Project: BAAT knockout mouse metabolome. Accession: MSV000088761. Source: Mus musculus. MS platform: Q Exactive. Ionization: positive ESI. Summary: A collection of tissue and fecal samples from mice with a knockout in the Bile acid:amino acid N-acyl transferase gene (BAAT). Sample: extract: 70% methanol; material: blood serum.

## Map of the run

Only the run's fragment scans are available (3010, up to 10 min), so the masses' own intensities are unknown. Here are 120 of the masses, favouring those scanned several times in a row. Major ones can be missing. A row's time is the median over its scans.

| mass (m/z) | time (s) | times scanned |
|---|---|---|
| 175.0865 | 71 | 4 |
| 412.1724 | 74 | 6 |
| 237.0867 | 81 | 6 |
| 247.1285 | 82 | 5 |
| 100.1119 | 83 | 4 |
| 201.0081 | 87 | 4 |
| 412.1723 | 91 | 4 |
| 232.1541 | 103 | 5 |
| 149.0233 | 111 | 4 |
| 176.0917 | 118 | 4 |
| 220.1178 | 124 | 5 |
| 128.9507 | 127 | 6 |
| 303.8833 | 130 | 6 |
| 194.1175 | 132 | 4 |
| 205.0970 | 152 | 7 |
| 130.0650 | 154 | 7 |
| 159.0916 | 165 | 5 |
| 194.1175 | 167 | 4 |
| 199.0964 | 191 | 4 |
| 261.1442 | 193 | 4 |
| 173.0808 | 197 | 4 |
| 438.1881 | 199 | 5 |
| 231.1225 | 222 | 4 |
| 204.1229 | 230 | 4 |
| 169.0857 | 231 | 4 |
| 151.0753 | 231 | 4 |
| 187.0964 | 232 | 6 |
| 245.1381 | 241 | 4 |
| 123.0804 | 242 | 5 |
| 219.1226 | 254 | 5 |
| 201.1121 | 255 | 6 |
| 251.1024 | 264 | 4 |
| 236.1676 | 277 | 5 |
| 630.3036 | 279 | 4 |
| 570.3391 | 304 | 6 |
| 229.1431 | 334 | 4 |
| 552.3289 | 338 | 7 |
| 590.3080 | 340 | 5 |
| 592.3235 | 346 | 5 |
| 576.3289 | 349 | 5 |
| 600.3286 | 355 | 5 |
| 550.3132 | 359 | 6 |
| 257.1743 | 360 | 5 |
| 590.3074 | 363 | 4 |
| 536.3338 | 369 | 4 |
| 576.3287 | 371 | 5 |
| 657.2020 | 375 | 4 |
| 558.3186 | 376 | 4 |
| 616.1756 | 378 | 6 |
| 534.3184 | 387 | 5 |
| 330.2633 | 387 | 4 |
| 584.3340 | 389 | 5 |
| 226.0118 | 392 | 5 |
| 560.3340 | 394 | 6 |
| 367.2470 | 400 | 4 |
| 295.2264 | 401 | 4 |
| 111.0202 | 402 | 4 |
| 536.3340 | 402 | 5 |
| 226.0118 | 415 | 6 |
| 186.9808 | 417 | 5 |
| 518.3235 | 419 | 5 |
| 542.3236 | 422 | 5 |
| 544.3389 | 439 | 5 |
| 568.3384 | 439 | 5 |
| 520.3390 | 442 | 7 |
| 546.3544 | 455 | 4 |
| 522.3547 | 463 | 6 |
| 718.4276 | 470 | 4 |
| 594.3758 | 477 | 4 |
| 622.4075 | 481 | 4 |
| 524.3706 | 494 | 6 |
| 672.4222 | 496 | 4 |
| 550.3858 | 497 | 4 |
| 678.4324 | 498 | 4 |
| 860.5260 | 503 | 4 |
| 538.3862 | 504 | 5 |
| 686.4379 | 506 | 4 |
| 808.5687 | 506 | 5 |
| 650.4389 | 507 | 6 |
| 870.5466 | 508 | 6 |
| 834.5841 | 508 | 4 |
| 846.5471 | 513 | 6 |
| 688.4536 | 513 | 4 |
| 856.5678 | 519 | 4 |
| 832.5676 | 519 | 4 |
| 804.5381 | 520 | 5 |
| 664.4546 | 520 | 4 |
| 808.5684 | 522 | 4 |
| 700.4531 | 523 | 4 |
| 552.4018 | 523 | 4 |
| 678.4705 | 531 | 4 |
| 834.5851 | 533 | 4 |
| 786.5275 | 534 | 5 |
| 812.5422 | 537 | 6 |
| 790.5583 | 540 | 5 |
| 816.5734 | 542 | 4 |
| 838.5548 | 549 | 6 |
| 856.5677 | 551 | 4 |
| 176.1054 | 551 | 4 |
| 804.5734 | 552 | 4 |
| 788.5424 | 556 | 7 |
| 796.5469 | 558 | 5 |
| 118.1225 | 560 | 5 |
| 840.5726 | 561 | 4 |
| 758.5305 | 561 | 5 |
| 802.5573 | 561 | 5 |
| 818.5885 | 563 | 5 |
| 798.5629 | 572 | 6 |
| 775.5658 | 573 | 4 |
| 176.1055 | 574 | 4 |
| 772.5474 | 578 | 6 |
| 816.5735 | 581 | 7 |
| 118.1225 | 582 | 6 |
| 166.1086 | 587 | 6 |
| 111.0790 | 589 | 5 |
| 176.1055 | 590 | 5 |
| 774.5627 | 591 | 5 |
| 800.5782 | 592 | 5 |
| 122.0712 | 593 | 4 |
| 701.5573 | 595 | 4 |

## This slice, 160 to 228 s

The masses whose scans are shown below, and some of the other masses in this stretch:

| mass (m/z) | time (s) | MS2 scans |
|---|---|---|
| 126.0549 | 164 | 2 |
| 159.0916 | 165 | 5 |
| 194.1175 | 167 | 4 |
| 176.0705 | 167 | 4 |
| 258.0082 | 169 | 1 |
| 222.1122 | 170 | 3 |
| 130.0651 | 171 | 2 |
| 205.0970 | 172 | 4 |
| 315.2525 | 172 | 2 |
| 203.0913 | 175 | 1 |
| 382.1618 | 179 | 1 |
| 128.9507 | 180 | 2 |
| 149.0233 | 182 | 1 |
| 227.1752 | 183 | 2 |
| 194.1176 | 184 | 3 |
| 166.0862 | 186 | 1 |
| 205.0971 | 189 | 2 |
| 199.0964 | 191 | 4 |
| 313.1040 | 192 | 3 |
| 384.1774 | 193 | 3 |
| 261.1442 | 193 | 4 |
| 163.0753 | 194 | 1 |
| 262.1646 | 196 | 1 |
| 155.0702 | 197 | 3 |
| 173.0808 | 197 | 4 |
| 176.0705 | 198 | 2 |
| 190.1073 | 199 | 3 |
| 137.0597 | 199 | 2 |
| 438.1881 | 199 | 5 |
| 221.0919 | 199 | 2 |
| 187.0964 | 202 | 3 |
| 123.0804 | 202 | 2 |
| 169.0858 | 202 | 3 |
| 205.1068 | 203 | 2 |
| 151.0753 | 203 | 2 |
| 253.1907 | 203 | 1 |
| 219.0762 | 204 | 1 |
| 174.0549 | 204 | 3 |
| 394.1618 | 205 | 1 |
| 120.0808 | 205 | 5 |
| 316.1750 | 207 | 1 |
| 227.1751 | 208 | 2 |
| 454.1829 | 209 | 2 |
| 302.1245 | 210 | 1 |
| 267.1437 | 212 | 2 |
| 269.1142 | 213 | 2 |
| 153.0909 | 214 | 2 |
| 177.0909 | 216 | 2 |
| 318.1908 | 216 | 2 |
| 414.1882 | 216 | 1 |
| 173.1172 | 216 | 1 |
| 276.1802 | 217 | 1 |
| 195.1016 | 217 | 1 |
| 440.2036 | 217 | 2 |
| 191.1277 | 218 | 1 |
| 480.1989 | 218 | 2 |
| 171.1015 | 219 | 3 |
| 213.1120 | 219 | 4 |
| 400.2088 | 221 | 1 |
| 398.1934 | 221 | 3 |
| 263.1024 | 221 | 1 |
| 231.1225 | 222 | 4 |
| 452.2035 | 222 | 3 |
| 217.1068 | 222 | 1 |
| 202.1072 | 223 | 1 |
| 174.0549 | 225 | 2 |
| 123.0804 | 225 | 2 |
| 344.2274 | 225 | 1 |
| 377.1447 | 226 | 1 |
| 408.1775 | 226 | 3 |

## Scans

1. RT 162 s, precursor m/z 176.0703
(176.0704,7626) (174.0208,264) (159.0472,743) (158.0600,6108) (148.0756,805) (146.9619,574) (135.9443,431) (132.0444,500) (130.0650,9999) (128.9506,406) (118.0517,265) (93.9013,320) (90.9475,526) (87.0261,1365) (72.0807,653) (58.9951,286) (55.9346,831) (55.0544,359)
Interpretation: Fragments: 158.0600 C10H8NO+, 148.0756 C9H10NO+, 132.0444 C8H6NO+, 130.0650 C9H8N+. Ion C10H10NO2+, likely [M+H]+ of C10H9NO2; structure open. (p = 0.93)

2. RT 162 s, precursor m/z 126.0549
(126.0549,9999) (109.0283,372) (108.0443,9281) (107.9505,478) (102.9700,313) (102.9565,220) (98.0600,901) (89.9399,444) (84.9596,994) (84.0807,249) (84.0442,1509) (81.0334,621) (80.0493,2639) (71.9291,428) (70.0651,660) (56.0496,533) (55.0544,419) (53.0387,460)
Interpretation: Ion C6H8NO2+, likely [M+H]+ of C6H7NO2; structure open. (p = 0.93).
Ranked candidates for C6H7NO2 [M+H]+:
  13% 4-Aminocatechol, Nc1ccc(O)c(O)c1
  3% 3-aminobenzene-1,2-diol, Nc1cccc(O)c1O
  3% 4-aminobenzene-1,3-diol, Nc1ccc(O)cc1O
  81% not listed

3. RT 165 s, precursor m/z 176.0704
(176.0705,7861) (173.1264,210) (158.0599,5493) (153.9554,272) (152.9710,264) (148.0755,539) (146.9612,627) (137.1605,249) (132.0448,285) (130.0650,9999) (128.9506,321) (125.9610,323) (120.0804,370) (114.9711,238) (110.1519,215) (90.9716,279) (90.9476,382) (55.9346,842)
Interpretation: Peaks explained: 158.0599 C10H8NO+, 148.0755 C9H10NO+, 130.0650 C9H8N+. Ion C10H10NO2+, likely [M+H]+ of C10H9NO2; structure open. (p = 0.93)

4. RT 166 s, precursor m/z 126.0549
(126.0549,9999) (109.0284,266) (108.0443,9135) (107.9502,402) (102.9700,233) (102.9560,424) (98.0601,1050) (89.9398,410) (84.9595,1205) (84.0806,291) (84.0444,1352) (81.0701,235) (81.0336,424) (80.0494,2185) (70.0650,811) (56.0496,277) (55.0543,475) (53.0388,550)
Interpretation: Peaks explained: 108.0443 C6H6NO+, 98.0601 C5H8NO+, 84.0444 C4H6NO+, 80.0494 C5H6N+. Ion C6H8NO2+, likely [M+H]+ of C6H7NO2; structure open. (p = 0.93).
Ranked candidates for C6H7NO2 [M+H]+:
  13% 4-Aminocatechol, Nc1ccc(O)c(O)c1
  3% 3-aminobenzene-1,2-diol, Nc1cccc(O)c1O
  3% 4-aminobenzene-1,3-diol, Nc1ccc(O)cc1O
  81% not listed

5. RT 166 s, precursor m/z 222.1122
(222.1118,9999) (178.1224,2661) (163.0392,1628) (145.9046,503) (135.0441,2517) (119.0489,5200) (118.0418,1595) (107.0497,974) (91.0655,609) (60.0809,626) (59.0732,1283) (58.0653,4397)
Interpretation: Peaks explained: 119.0489 C8H7O+, 58.0653 C3H8N+. Composition C12H16NO3+; not identified further. (p = 1.00)

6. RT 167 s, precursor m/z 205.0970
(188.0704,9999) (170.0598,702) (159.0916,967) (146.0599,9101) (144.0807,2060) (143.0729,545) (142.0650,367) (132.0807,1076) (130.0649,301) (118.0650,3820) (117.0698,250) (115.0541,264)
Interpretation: Peaks explained: 188.0704 C11H10NO2+, 159.0916 C10H11N2+, 146.0599 C9H8NO+, 144.0807 C10H10N+, 132.0807 C9H10N+, 118.0650 C8H8N+. Tryptophan, C11H12N2O2, [M+H]+, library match (level 2). SMILES NC(Cc1c[nH]c2ccccc12)C(=O)O. Belongs to Indoles and derivatives.

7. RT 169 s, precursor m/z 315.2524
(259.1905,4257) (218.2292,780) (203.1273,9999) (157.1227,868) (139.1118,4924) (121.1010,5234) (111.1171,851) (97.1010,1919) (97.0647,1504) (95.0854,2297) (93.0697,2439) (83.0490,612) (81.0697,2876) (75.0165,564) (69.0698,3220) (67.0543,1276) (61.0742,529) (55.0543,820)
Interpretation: Fragments: 203.1273 C10H19O4+, 121.1010 C9H13+. [M+H]+, C18H34O4, CCCCOC(=O)CCCCCCCCC(=O)OCCCC, Dibutyl sebacate [level 2] Isomers are not excluded. Class: Fatty Acyls.

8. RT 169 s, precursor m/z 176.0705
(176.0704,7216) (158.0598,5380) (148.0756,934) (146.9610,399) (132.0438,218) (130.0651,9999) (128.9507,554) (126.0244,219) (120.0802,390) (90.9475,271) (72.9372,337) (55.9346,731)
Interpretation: Peaks explained: 158.0598 C10H8NO+, 148.0756 C9H10NO+, 130.0651 C9H8N+. Ion C10H10NO2+, likely [M+H]+ of C10H9NO2; structure open. (p = 0.94)

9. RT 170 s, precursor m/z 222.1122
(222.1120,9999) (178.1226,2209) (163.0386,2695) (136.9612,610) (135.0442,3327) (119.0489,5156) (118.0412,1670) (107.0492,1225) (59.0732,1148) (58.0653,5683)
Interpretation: Composition C12H16NO3+; not identified further. (p = 1.00)

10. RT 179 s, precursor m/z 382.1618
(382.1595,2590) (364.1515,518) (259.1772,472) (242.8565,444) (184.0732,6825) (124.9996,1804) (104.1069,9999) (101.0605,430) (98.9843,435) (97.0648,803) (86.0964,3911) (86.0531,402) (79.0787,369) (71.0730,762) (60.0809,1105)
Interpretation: Fragment formulas: 364.1515 C15H27NO7P+, 124.9996 C2H6O4P+, 104.1069 C5H14NO+, 97.0648 C6H9O+, 86.0964 C5H12N+, 60.0809 C3H10N+. Tentative composition C15H29NO8P+. (p = 0.75)

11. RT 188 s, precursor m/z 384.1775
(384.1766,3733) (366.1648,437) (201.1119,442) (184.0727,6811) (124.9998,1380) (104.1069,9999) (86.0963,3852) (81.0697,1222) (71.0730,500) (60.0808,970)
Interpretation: Tentatively the lipid LPC 7:1;O (C15H30NO8P, [M+H]+). (p = 0.83)

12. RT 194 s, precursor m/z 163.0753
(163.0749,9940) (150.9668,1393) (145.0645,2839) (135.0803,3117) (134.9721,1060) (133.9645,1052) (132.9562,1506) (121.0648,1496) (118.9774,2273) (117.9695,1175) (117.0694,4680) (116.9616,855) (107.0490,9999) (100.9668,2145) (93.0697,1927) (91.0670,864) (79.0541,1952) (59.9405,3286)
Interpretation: Peaks explained: 135.0803 C9H11O+, 117.0694 C9H9+, 107.0490 C7H7O+. Composition C10H11O2+; not identified further. (p = 1.00)

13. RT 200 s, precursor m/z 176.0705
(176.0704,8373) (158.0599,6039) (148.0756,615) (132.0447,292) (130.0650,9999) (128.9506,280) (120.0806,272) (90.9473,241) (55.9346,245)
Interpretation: Assigned product ions: 158.0599 C10H8NO+, 148.0756 C9H10NO+, 130.0650 C9H8N+. Ion C10H10NO2+, likely [M+H]+ of C10H9NO2; structure open. (p = 0.95)

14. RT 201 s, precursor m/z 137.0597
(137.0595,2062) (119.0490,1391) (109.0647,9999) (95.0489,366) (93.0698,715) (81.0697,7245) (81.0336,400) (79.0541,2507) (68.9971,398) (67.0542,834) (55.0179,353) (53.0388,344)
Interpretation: Fragments: 119.0490 C8H7O+, 109.0647 C7H9O+, 93.0698 C7H9+, 81.0697 C6H9+, 79.0541 C6H7+, 67.0542 C5H7+. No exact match. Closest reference: 4-Methylcatechol, Cc1ccc(O)c(O)c1 ([M+H]+ 125.0597), shifted by +12.0000 (+C). Ion C8H9O2+, neutral C8H8O2.

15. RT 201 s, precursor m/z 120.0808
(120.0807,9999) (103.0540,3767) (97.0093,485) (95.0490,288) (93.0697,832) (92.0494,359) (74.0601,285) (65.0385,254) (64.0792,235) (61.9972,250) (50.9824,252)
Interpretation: Assigned ions: 103.0540 C8H7+, 93.0697 C7H9+. Composition C8H10N+; not identified further. (p = 1.00)

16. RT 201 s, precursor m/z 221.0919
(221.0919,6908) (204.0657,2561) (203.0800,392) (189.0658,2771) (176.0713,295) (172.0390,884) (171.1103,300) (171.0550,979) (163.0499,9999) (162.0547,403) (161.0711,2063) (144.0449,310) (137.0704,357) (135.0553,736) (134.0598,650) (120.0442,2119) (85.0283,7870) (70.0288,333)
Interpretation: Ion C11H13N2O3+, likely [M+H]+ of C11H12N2O3; structure open. (p = 0.88)

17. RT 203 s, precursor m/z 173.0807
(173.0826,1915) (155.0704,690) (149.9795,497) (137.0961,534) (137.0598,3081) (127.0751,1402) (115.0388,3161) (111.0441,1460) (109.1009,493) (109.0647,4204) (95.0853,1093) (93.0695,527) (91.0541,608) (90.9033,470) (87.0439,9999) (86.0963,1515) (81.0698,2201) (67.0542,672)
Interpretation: Level 4: C8H13O4+.

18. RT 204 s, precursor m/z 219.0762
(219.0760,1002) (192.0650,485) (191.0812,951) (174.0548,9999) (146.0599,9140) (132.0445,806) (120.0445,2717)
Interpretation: Fragments: 174.0548 C10H8NO2+, 146.0599 C9H8NO+, 120.0445 C7H6NO+. Ion C11H11N2O3+, likely [M+H]+ of C11H10N2O3; structure open. (p = 0.72)

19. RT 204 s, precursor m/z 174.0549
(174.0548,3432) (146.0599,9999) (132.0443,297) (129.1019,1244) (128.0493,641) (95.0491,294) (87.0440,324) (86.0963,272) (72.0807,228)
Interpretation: Fragment formulas: 146.0599 C9H8NO+, 128.0493 C9H6N+. Composition C10H8NO2+; not identified further. (p = 1.00)

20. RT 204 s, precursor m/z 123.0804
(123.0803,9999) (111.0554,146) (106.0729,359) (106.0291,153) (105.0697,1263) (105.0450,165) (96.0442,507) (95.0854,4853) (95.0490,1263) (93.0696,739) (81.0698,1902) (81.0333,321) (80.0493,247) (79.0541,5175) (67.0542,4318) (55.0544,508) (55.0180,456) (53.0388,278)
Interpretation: Assigned product ions: 95.0854 C7H11+, 79.0541 C6H7+. Composition C8H11O+; not identified further. (p = 1.00)

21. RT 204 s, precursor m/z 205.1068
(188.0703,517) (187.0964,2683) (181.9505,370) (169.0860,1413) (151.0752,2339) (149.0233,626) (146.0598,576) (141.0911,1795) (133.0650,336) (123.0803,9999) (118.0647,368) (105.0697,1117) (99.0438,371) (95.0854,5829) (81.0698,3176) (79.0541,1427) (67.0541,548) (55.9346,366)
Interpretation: Fragments: 123.0803 C8H11O+, 95.0854 C7H11+. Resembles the [M+H]+ spectrum of Hydroxysebacic acid (O=C(O)CCCCCCC(O)CC(=O)O, m/z 219.1227); the precursor differs by -CH2. Formula C9H16O5, [M+H]+. The scaffold is a hypothesis.

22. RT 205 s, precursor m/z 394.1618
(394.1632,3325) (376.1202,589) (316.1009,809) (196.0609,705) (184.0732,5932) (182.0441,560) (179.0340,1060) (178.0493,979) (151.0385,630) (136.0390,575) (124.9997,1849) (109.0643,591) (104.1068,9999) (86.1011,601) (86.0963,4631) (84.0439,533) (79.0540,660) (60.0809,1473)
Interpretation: Low-mass fragments fit 109.0643 C7H9O+, 104.1068 C5H14NO+, 86.0963 C5H12N+, 79.0540 C6H7+, 60.0809 C3H10N+. Commonly read as 104.1068 (choline), though other structures fit. Formula candidates: C16H29NO8P+ 0.42; C21H25NNaO5+ 0.16.

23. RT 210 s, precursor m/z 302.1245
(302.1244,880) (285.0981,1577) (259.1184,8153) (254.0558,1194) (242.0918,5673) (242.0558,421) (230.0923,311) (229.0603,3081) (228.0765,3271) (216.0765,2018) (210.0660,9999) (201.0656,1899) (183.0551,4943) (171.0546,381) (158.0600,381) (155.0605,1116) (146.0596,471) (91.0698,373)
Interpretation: Fragment formulas: 259.1184 C13H15N4O2+, 210.0660 C12H8N3O+. Ion C14H16N5O3+, likely [M+H]+ of C14H15N5O3; structure open. (p = 0.97)

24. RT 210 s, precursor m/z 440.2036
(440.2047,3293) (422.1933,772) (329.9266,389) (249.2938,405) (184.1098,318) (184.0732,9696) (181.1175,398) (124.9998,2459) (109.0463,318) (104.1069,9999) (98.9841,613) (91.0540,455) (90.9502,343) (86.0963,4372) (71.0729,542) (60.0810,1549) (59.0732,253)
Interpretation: Formula candidates: C18H35NO9P+ 0.63; C23H31NNaO6+ 0.36. If right, neutral C18H34NO9P, [M+H]+. Assuming C18H35NO9P+: assigned product ions: 124.9998 C2H6O4P+, 104.1069 C5H14NO+, 86.0963 C5H12N+, 60.0810 C3H10N+.

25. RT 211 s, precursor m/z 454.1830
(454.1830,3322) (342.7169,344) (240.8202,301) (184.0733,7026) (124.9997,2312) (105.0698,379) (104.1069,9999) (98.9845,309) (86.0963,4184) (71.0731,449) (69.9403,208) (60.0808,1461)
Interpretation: Assigned ions: 104.1069 C5H14NO+, 86.0963 C5H12N+. Tentative composition C18H33NO10P+. (p = 0.59)

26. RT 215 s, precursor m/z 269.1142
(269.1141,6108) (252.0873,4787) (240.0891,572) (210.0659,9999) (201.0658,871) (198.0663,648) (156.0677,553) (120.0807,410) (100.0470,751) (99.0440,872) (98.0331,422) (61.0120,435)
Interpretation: Assigned ions: 252.0873 C13H10N5O+, 210.0659 C12H8N3O+, 198.0663 C11H8N3O+. Ion C13H13N6O+, likely [M+H]+ of C13H12N6O; structure open. (p = 0.93).
Ranked candidates for C13H12N6O [M+H]+:
  7% Nc1nc2nc(-c3ccc4c(c3)CNC4)[nH]c2c(=O)[nH]1
  4% Nc1nc2nc(C3CNc4ccccc43)[nH]c2c(=O)[nH]1
  3% 2-(2,4,6-triaminopyrido[2,3-d]pyrimidin-7-yl)phenol, Nc1nc(N)c2cc(N)c(-c3ccccc3O)nc2n1
  86% not listed

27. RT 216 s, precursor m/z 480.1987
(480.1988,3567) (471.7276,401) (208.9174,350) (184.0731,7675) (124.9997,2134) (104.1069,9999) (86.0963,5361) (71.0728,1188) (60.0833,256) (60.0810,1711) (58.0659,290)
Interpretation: Formula candidates: C25H31NNaO7+ 0.64; C22H35KNO8+ 0.10. If right, neutral C25H31NO7, [M+Na]+. Assuming C25H31NNaO7+: fragment formulas: 104.1069 C5H14NO+, 86.0963 C5H12N+, 60.0810 C3H10N+.

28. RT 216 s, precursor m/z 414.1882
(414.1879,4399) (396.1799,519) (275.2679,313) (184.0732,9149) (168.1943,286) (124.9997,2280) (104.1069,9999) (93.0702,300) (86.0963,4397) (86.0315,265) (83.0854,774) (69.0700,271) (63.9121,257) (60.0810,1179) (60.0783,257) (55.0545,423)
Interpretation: Assigned ions: 124.9997 C2H6O4P+, 104.1069 C5H14NO+, 86.0963 C5H12N+. Tentatively the lipid LPC 8:1;O2 (C16H32NO9P, [M+H]+). (p = 0.67)

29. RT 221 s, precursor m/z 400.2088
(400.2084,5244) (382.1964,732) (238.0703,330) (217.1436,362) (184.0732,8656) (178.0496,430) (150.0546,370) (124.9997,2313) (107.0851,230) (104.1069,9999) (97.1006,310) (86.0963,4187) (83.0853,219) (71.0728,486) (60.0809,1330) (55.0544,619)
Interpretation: Peaks explained: 124.9997 C2H6O4P+, 104.1069 C5H14NO+, 86.0963 C5H12N+. Tentatively the lipid LPC 8:0;O (C16H34NO8P, [M+H]+). (p = 0.61)

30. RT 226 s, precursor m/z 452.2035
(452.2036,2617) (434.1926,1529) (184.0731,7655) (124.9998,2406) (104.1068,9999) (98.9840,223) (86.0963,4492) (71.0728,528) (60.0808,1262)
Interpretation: Neutral losses: H2O to 434.1926. Assigned product ions: 104.1068 C5H14NO+, 86.0963 C5H12N+. Tentative composition C19H35NO9P+. (p = 0.60) Class: Glycerophospholipids.

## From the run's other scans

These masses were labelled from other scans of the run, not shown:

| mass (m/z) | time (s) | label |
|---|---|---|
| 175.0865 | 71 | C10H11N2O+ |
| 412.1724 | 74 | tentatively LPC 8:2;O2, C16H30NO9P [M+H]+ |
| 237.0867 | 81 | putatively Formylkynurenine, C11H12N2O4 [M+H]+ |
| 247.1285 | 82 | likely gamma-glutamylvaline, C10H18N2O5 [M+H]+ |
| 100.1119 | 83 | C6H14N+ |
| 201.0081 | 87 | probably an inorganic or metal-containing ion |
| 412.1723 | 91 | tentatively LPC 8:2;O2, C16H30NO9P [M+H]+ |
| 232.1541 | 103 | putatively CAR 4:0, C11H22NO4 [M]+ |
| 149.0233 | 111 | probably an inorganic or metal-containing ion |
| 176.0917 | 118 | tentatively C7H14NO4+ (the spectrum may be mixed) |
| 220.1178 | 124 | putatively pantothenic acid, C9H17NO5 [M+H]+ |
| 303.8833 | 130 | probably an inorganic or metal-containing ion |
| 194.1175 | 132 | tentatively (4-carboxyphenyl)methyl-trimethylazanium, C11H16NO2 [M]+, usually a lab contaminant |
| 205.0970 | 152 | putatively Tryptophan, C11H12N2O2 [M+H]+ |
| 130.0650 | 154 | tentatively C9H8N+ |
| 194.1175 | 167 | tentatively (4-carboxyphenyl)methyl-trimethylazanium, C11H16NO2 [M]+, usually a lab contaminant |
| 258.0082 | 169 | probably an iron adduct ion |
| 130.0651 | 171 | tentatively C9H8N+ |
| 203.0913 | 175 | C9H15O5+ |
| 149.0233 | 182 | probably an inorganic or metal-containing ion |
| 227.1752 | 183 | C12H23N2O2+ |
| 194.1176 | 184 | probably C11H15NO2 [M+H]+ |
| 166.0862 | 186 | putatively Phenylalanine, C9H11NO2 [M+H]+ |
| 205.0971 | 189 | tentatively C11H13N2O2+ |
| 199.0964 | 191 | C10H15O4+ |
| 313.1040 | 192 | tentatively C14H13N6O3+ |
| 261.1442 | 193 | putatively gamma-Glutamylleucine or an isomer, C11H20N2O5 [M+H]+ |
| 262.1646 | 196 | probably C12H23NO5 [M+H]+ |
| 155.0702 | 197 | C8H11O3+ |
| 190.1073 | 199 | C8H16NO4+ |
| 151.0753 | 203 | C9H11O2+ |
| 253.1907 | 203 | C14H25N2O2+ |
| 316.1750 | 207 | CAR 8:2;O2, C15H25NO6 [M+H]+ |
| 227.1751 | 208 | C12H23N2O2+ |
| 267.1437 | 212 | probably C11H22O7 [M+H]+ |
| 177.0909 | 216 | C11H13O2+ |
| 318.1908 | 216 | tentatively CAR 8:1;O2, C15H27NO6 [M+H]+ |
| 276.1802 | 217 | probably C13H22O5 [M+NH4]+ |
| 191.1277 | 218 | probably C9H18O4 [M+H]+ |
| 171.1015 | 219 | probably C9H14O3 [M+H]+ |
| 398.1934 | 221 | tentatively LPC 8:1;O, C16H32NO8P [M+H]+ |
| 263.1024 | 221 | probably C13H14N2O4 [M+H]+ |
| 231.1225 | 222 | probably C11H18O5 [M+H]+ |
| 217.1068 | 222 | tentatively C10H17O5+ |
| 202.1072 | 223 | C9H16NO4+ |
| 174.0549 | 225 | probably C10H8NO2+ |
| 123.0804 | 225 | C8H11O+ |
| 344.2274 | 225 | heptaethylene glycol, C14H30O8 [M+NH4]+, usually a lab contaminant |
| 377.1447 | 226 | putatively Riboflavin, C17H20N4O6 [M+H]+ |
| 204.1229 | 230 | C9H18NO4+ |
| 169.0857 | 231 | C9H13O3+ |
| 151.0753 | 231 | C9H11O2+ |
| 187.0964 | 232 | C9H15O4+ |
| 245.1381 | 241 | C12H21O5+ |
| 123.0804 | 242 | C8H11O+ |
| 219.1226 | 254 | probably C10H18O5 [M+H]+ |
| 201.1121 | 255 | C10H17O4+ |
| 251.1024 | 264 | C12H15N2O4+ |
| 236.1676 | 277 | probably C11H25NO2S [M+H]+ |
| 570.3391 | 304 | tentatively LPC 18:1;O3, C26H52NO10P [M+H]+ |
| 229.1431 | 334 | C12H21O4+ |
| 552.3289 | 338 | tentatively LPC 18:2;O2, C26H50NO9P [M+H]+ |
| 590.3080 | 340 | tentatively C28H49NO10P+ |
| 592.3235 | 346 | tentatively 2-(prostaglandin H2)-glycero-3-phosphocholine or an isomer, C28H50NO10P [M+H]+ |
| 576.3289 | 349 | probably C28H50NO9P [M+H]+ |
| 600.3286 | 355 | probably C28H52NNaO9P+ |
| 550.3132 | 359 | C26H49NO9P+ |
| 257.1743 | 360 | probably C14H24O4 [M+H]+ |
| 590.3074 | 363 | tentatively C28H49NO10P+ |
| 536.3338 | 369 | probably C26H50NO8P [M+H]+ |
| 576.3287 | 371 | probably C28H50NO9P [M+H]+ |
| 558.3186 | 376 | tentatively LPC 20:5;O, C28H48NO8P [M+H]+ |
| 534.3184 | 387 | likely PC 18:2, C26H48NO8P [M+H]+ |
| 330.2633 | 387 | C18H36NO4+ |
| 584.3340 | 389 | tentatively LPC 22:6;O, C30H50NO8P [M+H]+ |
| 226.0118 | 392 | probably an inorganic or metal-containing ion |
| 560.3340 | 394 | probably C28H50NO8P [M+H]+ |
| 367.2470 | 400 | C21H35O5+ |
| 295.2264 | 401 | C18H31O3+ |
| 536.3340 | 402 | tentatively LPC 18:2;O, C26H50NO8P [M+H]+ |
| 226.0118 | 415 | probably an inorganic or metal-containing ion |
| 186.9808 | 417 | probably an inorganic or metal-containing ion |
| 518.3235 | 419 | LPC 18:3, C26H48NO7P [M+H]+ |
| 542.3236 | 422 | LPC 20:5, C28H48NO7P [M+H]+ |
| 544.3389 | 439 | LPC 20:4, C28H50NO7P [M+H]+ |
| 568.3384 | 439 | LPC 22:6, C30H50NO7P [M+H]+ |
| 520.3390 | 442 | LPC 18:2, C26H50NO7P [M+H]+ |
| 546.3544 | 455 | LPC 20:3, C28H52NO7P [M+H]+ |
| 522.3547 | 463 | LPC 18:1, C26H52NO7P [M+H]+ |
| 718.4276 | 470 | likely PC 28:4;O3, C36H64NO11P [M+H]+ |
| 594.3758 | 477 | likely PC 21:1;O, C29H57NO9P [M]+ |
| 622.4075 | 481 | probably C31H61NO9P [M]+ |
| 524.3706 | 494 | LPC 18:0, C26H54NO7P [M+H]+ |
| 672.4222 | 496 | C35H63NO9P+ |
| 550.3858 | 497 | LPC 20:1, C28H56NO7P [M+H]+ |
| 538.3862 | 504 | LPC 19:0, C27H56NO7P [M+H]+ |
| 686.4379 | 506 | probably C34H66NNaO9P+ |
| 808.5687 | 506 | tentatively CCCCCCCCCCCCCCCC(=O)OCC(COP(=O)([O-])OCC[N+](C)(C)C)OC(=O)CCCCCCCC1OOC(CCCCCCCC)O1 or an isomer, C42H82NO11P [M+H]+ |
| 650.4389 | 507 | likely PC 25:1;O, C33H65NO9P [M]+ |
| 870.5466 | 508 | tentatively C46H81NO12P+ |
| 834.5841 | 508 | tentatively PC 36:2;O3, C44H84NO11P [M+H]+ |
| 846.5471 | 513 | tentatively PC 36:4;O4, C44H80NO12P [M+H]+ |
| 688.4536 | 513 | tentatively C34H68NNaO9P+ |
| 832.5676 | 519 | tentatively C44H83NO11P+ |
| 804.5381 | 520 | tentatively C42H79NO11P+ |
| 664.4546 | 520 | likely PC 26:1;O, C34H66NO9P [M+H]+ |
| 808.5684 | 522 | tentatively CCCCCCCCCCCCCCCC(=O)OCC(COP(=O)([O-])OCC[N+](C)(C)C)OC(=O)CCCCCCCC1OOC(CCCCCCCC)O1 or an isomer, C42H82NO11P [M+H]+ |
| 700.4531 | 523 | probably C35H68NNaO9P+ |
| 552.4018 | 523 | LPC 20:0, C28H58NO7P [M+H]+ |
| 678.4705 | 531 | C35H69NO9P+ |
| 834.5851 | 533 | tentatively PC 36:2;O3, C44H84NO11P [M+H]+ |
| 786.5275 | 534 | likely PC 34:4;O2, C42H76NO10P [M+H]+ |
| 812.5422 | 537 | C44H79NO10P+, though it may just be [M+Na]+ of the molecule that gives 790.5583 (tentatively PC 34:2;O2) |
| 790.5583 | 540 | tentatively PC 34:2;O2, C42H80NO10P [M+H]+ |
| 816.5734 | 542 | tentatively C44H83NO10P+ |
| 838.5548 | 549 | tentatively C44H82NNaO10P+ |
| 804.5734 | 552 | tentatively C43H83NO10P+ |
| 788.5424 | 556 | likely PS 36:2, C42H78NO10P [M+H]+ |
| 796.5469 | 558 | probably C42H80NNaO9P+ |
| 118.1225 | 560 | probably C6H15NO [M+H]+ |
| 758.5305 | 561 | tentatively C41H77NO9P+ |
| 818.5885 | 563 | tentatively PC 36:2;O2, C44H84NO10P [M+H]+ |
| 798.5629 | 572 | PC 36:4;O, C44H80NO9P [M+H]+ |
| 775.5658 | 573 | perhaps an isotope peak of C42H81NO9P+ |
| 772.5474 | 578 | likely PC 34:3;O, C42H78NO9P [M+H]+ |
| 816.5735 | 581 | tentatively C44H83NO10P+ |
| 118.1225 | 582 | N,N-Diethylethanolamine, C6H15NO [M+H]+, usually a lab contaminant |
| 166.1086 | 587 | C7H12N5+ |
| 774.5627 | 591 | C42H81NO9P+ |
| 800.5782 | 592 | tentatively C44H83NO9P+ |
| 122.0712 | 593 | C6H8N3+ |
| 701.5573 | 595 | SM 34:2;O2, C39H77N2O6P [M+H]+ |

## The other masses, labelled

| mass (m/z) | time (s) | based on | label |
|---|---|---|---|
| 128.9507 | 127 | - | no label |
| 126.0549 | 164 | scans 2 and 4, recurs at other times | probably C6H7NO2 [M+H]+ (perhaps background, or a peak's tail) |
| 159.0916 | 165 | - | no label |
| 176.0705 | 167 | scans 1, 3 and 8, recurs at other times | probably C10H9NO2 [M+H]+ (perhaps background, or a peak's tail) |
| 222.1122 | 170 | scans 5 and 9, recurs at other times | C12H16NO3+ (perhaps background, or a peak's tail) |
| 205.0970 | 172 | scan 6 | putatively Tryptophan, C11H12N2O2 [M+H]+ |
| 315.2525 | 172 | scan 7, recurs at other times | putatively Dibutyl sebacate, C18H34O4 [M+H]+, usually a lab contaminant (perhaps background, or a peak's tail) |
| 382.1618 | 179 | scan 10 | tentatively C15H29NO8P+ |
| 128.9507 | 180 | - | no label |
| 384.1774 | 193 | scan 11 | tentatively LPC 7:1;O, C15H30NO8P [M+H]+ |
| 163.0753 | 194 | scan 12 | C10H11O2+ |
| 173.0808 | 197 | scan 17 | C8H13O4+ |
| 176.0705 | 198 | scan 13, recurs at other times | probably C10H9NO2 [M+H]+ (perhaps background, or a peak's tail) |
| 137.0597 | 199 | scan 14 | probably C8H8O2 [M+H]+ |
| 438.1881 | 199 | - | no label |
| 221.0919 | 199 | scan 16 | probably C11H12N2O3 [M+H]+ |
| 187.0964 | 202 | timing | probably [M+H-H2O]+ of the molecule that gives 205.1068 (C9H16O5) |
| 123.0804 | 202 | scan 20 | C8H11O+ |
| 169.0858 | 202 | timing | probably [M+H-2H2O]+ of the molecule that gives 205.1068 (C9H16O5) |
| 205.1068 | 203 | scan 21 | probably C9H16O5 [M+H]+ |
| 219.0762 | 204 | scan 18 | probably C11H10N2O3 [M+H]+ |
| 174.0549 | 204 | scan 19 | C10H8NO2+ |
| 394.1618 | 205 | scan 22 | no label |
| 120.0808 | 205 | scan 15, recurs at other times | C8H10N+ (perhaps background, or a peak's tail) |
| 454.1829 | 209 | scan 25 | tentatively C18H33NO10P+ |
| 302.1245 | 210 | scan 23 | probably C14H15N5O3 [M+H]+ |
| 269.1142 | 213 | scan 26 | probably C13H12N6O [M+H]+ |
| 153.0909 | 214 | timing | probably [M+H-H2O]+ of the molecule that gives 171.1015 (C9H14O3) |
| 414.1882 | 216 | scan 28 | tentatively LPC 8:1;O2, C16H32NO9P [M+H]+ |
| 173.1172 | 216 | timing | probably [M+H-H2O]+ of the molecule that gives 191.1277 (C9H18O4) |
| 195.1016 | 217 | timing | probably [M+H-2H2O]+ of the molecule that gives 231.1225 (C11H18O5) |
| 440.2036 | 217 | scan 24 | no label |
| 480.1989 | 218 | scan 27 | no label |
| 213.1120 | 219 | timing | probably [M+H-H2O]+ of the molecule that gives 231.1225 (C11H18O5) |
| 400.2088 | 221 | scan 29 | tentatively LPC 8:0;O, C16H34NO8P [M+H]+ |
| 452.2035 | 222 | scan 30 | tentatively C19H35NO9P+ |
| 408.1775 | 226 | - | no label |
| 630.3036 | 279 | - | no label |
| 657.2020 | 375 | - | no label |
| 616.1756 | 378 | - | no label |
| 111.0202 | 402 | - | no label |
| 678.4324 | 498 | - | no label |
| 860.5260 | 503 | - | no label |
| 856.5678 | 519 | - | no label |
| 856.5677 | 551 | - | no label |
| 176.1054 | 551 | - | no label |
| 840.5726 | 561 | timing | probably [M+Na]+ of the molecule that gives 818.5885 (tentatively PC 36:2;O2) |
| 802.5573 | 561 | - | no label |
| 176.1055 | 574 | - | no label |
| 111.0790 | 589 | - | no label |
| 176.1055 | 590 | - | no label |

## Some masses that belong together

- At 203 s, 3 masses probably come from one molecule, C9H16O5: 205.1068 [M+H]+, 187.0964 [M+H-H2O]+ and 169.0858 [M+H-2H2O]+.
- At 218 s, 2 masses probably come from one molecule, C9H18O4: 191.1277 [M+H]+ and 173.1172 [M+H-H2O]+.
- At 219 s, 2 masses probably come from one molecule, C9H14O3: 171.1015 [M+H]+ and 153.0909 [M+H-H2O]+.
- At 222 s, 3 masses probably come from one molecule, C11H18O5: 231.1225 [M+H]+, 213.1120 [M+H-H2O]+ and 195.1016 [M+H-2H2O]+.
- At 563 s, 2 masses probably come from one molecule, tentatively PC 36:2;O2 (C44H84NO10P): 818.5885 [M+H]+ and 840.5726 [M+Na]+.